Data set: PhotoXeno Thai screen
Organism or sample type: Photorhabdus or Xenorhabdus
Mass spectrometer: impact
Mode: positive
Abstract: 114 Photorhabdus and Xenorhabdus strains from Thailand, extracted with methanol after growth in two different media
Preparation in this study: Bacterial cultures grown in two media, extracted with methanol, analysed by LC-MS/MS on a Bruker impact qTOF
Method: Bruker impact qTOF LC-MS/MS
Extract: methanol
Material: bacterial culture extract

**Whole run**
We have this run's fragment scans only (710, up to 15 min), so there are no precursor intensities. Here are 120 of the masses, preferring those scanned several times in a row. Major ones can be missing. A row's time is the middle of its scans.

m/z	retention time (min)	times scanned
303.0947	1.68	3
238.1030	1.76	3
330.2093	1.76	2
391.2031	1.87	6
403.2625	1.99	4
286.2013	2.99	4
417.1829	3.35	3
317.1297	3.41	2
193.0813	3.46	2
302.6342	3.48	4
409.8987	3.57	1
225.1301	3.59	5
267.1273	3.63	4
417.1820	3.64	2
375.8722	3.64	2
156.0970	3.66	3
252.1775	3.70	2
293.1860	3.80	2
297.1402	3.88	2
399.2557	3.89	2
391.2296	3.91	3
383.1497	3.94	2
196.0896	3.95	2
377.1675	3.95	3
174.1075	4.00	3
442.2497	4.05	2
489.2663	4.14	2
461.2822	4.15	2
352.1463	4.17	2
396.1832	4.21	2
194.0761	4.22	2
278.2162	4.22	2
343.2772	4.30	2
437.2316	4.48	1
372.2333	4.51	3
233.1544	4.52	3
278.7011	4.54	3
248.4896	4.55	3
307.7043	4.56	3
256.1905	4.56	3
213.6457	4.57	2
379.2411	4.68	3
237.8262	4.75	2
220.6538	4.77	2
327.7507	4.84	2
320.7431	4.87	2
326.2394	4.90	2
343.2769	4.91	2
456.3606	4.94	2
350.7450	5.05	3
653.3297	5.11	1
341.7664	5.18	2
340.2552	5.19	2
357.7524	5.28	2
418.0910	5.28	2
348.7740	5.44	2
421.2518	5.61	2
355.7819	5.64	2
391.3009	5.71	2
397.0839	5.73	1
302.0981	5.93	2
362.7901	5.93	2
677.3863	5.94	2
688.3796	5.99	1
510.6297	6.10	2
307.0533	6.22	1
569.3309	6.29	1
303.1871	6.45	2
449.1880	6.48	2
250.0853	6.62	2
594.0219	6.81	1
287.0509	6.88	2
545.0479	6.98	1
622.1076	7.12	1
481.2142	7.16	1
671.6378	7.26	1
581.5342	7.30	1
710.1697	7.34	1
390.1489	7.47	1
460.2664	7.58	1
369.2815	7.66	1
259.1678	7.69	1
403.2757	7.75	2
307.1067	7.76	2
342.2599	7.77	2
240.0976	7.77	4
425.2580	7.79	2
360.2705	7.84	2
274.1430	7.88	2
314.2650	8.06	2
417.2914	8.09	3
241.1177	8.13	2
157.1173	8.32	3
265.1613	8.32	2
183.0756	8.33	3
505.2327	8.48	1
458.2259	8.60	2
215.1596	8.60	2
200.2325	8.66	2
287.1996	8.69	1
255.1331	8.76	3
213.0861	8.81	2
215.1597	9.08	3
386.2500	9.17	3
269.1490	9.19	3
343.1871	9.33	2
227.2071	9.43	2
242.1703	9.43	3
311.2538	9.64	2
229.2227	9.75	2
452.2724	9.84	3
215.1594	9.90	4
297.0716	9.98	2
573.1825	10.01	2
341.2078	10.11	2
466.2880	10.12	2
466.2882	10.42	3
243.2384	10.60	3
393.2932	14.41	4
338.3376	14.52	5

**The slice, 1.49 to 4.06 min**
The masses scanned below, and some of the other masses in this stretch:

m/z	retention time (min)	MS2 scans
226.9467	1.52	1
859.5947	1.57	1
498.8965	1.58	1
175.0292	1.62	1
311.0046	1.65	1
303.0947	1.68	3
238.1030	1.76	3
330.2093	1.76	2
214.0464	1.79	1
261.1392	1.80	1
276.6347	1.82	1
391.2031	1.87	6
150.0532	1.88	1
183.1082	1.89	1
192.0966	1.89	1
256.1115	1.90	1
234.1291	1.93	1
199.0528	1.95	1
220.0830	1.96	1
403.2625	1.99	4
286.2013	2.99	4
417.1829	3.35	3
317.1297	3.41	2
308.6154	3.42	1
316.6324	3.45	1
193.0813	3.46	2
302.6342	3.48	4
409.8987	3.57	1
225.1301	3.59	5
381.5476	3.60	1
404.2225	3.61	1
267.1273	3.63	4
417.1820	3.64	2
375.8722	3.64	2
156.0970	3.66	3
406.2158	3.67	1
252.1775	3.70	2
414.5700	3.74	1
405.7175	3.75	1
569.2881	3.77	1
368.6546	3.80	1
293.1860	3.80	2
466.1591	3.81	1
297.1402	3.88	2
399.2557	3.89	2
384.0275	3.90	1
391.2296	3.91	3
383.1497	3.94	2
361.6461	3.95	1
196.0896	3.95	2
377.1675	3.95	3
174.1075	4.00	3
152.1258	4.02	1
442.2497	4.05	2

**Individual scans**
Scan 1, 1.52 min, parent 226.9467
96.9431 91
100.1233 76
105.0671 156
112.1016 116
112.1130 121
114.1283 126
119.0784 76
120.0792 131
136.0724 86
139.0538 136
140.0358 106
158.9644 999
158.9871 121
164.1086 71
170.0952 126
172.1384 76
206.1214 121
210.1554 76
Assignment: Not annotated.

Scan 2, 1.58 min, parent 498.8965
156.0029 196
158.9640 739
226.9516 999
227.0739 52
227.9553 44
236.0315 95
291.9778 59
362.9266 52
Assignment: Likely inorganic or metal-containing ion.

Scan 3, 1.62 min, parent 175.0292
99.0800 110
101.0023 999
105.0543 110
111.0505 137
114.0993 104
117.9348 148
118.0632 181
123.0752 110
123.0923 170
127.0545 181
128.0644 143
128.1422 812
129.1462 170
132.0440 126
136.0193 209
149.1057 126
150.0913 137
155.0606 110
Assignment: Not annotated.

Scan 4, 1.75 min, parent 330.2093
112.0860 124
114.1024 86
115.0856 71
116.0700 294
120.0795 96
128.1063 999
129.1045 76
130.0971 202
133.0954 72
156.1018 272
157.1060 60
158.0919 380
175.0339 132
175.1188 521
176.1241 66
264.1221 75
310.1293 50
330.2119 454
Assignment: C14H28N5O4+; most likely C14H27N5O4 as [M+H]+. No structure assigned.
Assigned peaks:
- 112.0860: C5H10N3+
- 114.1024: C5H12N3+
- 115.0856: C5H11N2O+
- 116.0700: C5H10NO2+
- 120.0795: C8H10N+
- 128.1063: C7H14NO+
- 130.0971: C5H12N3O+
- 133.0954: C5H13N2O2+
- 156.1018: C8H14NO2+
- 158.0919: C6H12N3O2+
- 175.1188: C6H15N4O2+
- 330.2119: C14H28N5O4+ (precursor)

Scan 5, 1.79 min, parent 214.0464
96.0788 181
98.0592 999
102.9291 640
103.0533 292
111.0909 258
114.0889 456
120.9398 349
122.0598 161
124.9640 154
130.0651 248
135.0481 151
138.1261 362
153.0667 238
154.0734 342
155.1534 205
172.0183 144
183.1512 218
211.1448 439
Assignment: Tentative composition C10H9NNaO3+. This ion alone may not settle the call. Some main peaks are unassigned, so the spectrum may be mixed.

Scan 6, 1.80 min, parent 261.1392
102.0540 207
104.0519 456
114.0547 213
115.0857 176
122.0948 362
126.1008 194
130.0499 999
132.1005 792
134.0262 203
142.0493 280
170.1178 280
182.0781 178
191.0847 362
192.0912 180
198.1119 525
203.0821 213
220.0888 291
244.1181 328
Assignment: Low-mass fragments fit 115.0857 C5H11N2O+, 102.0540 C4H8NO2+.

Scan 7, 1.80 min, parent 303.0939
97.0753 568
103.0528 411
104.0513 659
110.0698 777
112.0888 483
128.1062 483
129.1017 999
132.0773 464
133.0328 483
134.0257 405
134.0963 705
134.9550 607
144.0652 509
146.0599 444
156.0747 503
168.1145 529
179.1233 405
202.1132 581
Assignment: Unassigned.

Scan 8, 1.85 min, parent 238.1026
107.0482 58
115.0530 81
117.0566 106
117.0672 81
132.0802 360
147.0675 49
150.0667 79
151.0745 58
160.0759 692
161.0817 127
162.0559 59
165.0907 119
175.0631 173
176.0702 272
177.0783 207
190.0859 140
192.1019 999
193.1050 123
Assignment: Tentative composition C10H17NNaO4+. This ion alone may not settle the call.

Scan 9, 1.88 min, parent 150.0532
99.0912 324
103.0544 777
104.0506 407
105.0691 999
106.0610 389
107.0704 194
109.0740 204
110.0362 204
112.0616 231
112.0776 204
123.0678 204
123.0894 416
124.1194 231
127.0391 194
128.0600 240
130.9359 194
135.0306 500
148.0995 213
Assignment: Tentative composition C8H8NO2+. Some main peaks are unassigned, so the spectrum may be mixed.

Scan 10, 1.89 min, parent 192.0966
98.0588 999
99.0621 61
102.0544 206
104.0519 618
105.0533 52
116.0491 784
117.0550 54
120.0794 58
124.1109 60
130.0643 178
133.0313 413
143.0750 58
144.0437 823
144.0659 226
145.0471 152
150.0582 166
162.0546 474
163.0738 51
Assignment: Tentative composition C9H15NNaO2+. This ion alone may not settle the call. Some main peaks are unassigned, so the spectrum may be mixed.

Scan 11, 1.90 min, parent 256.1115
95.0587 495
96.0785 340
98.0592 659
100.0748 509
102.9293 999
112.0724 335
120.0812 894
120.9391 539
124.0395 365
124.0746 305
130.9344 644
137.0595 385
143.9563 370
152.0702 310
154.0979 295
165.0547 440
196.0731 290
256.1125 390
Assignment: Unknown.

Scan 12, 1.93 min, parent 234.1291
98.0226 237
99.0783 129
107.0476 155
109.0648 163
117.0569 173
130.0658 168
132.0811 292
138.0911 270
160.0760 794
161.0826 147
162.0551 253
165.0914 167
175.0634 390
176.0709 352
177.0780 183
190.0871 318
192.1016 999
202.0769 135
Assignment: No confident match or formula.

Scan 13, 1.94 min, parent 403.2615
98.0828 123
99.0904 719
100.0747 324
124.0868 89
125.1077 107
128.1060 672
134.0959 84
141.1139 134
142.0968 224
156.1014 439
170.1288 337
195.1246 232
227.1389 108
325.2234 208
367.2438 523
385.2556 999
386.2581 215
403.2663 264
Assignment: Losses from the precursor: 2 H2O to 367.2438. Low-mass fragments fit 125.1077 C7H13N2+, 99.0904 C5H11N2+.

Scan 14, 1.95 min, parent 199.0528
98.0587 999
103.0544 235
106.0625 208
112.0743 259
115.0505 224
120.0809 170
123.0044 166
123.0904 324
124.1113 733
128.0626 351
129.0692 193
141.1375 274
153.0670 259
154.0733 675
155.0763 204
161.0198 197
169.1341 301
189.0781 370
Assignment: Not annotated.

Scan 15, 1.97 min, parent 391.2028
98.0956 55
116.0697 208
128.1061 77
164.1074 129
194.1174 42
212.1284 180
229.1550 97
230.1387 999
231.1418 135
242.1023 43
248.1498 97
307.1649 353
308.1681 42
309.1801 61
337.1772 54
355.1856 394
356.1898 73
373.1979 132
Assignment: C17H31N2O8+; most likely C17H30N2O8 as [M+H]+. No structure assigned. Class: Carboxylic acids and derivatives.
Structure candidates for C17H30N2O8 [M+H]+, most likely first:
- 0.17 CC(C)CC(NCC(=O)C(O)C(O)C(O)CO)C(=O)N1CCCC1C(=O)O (in silico)
- 0.03 CCC(C)C(NCC(=O)C(O)C(O)C(O)CO)C(=O)N1CCCC1C(=O)O (in silico)
- 0.80 not listed
Assigned peaks:
- 98.0956: C6H12N+
- 116.0697: C5H10NO2+
- 128.1061: C7H14NO+
- 164.1074: C10H14NO+
- 194.1174: C11H16NO2+
- 212.1284: C11H18NO3+
- 229.1550: C11H21N2O3+
- 230.1387: C11H20NO4+
- 242.1023: C11H16NO5+
- 248.1498: C11H22NO5+
- 307.1649: C16H23N2O4+
- 309.1801: C16H25N2O4+
- 337.1772: C17H25N2O5+ (3 H2O lost)
- 355.1856: C17H27N2O6+ (2 H2O lost)
- 373.1979: C17H29N2O7+ (H2O lost)

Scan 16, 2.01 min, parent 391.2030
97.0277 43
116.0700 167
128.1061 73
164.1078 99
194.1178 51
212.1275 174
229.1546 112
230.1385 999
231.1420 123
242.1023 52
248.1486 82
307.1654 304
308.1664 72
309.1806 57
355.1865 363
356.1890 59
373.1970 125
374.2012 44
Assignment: C17H31N2O8+; most likely C17H30N2O8 as [M+H]+. No structure assigned. Class: Carboxylic acids and derivatives.
Structure candidates for C17H30N2O8 [M+H]+, most likely first:
- 0.17 CC(C)CC(NCC(=O)C(O)C(O)C(O)CO)C(=O)N1CCCC1C(=O)O (in silico)
- 0.03 CCC(C)C(NCC(=O)C(O)C(O)C(O)CO)C(=O)N1CCCC1C(=O)O (in silico)
- 0.80 not listed
Assigned peaks:
- 97.0277: C5H5O2+
- 116.0700: C5H10NO2+
- 128.1061: C7H14NO+
- 164.1078: C10H14NO+
- 194.1178: C11H16NO2+
- 212.1275: C11H18NO3+
- 229.1546: C11H21N2O3+
- 230.1385: C11H20NO4+
- 242.1023: C11H16NO5+
- 248.1486: C11H22NO5+
- 307.1654: C16H23N2O4+
- 309.1806: C16H25N2O4+
- 355.1865: C17H27N2O6+ (2 H2O lost)
- 373.1970: C17H29N2O7+ (H2O lost)

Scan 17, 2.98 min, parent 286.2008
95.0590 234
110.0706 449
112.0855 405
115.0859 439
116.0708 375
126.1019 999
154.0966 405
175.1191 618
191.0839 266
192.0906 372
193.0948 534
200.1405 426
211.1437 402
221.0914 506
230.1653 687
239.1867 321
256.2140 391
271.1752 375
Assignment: Low-mass fragments fit 116.0708 C5H10NO2+.

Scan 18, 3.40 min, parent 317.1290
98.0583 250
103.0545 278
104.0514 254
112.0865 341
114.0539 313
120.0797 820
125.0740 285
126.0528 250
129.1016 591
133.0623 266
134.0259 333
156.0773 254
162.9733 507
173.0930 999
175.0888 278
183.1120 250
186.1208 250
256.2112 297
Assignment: Unknown.

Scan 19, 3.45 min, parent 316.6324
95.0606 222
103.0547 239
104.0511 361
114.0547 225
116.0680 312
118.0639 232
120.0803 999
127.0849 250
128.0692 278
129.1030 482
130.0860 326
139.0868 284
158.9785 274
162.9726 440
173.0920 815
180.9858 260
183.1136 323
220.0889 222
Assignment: Low-mass fragments fit 95.0606 C5H7N2+.

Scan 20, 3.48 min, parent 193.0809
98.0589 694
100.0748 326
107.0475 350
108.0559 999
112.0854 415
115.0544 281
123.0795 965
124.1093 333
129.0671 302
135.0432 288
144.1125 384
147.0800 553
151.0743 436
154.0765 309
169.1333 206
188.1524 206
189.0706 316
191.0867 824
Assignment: Not annotated.

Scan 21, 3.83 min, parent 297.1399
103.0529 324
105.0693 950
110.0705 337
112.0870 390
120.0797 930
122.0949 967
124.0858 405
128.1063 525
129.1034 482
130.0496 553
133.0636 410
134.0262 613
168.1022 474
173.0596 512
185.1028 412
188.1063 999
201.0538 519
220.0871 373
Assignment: Unknown.

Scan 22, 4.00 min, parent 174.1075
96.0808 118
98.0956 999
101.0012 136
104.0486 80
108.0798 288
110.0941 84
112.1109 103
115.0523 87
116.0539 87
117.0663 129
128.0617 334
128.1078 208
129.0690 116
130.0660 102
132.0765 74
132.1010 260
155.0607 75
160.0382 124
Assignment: Low-mass fragments fit 96.0808 C6H10N+.

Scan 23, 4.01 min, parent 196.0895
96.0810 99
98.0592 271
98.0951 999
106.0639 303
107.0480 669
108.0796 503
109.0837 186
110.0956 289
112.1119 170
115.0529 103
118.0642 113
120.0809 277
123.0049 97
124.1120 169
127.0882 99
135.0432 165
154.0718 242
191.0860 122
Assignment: Low-mass fragments fit 96.0810 C6H10N+. Ranked ion formulas (unconfirmed): C9H14N3S+, score 0.26.

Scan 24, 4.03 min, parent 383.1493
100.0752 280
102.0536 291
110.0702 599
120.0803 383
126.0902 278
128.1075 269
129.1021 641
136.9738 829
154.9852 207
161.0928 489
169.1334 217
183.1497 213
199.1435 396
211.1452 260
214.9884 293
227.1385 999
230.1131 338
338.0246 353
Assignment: Low-mass fragments fit 102.0536 C4H8NO2+.

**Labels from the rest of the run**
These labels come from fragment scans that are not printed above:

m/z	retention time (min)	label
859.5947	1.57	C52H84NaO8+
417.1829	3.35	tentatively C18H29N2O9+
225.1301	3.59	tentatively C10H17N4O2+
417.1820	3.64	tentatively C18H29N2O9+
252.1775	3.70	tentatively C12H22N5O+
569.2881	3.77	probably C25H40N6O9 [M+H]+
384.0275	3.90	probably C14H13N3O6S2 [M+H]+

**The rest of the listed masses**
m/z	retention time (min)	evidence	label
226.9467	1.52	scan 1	unassigned
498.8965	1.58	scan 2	probably an inorganic or metal-containing ion
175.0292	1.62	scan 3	unassigned
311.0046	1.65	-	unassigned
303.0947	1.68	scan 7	unassigned
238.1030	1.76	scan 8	tentatively C10H17NNaO4+
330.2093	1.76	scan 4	probably C14H27N5O4 [M+H]+
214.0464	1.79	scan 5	tentatively C10H9NNaO3+ (the spectrum may be mixed)
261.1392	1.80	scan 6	unassigned
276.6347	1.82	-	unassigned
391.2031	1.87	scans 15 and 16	probably C17H30N2O8 [M+H]+
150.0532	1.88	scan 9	tentatively C8H8NO2+ (the spectrum may be mixed)
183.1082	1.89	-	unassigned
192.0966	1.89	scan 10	tentatively C9H15NNaO2+ (the spectrum may be mixed)
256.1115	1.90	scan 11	unassigned
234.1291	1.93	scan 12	unassigned
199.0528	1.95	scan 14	unassigned
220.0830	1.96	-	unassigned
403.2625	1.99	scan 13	unassigned
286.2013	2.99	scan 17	unassigned
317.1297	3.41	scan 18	unassigned
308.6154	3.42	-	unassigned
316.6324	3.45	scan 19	unassigned
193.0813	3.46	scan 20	unassigned
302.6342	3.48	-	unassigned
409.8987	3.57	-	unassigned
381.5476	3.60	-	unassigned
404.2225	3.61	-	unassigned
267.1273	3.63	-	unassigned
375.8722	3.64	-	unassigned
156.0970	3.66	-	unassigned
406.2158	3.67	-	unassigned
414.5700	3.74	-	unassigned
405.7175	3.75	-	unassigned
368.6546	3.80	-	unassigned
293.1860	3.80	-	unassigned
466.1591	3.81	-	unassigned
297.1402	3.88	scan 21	unassigned
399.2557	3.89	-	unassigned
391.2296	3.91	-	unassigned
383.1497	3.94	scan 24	unassigned
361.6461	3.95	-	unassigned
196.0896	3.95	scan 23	unassigned
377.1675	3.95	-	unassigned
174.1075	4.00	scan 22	unassigned
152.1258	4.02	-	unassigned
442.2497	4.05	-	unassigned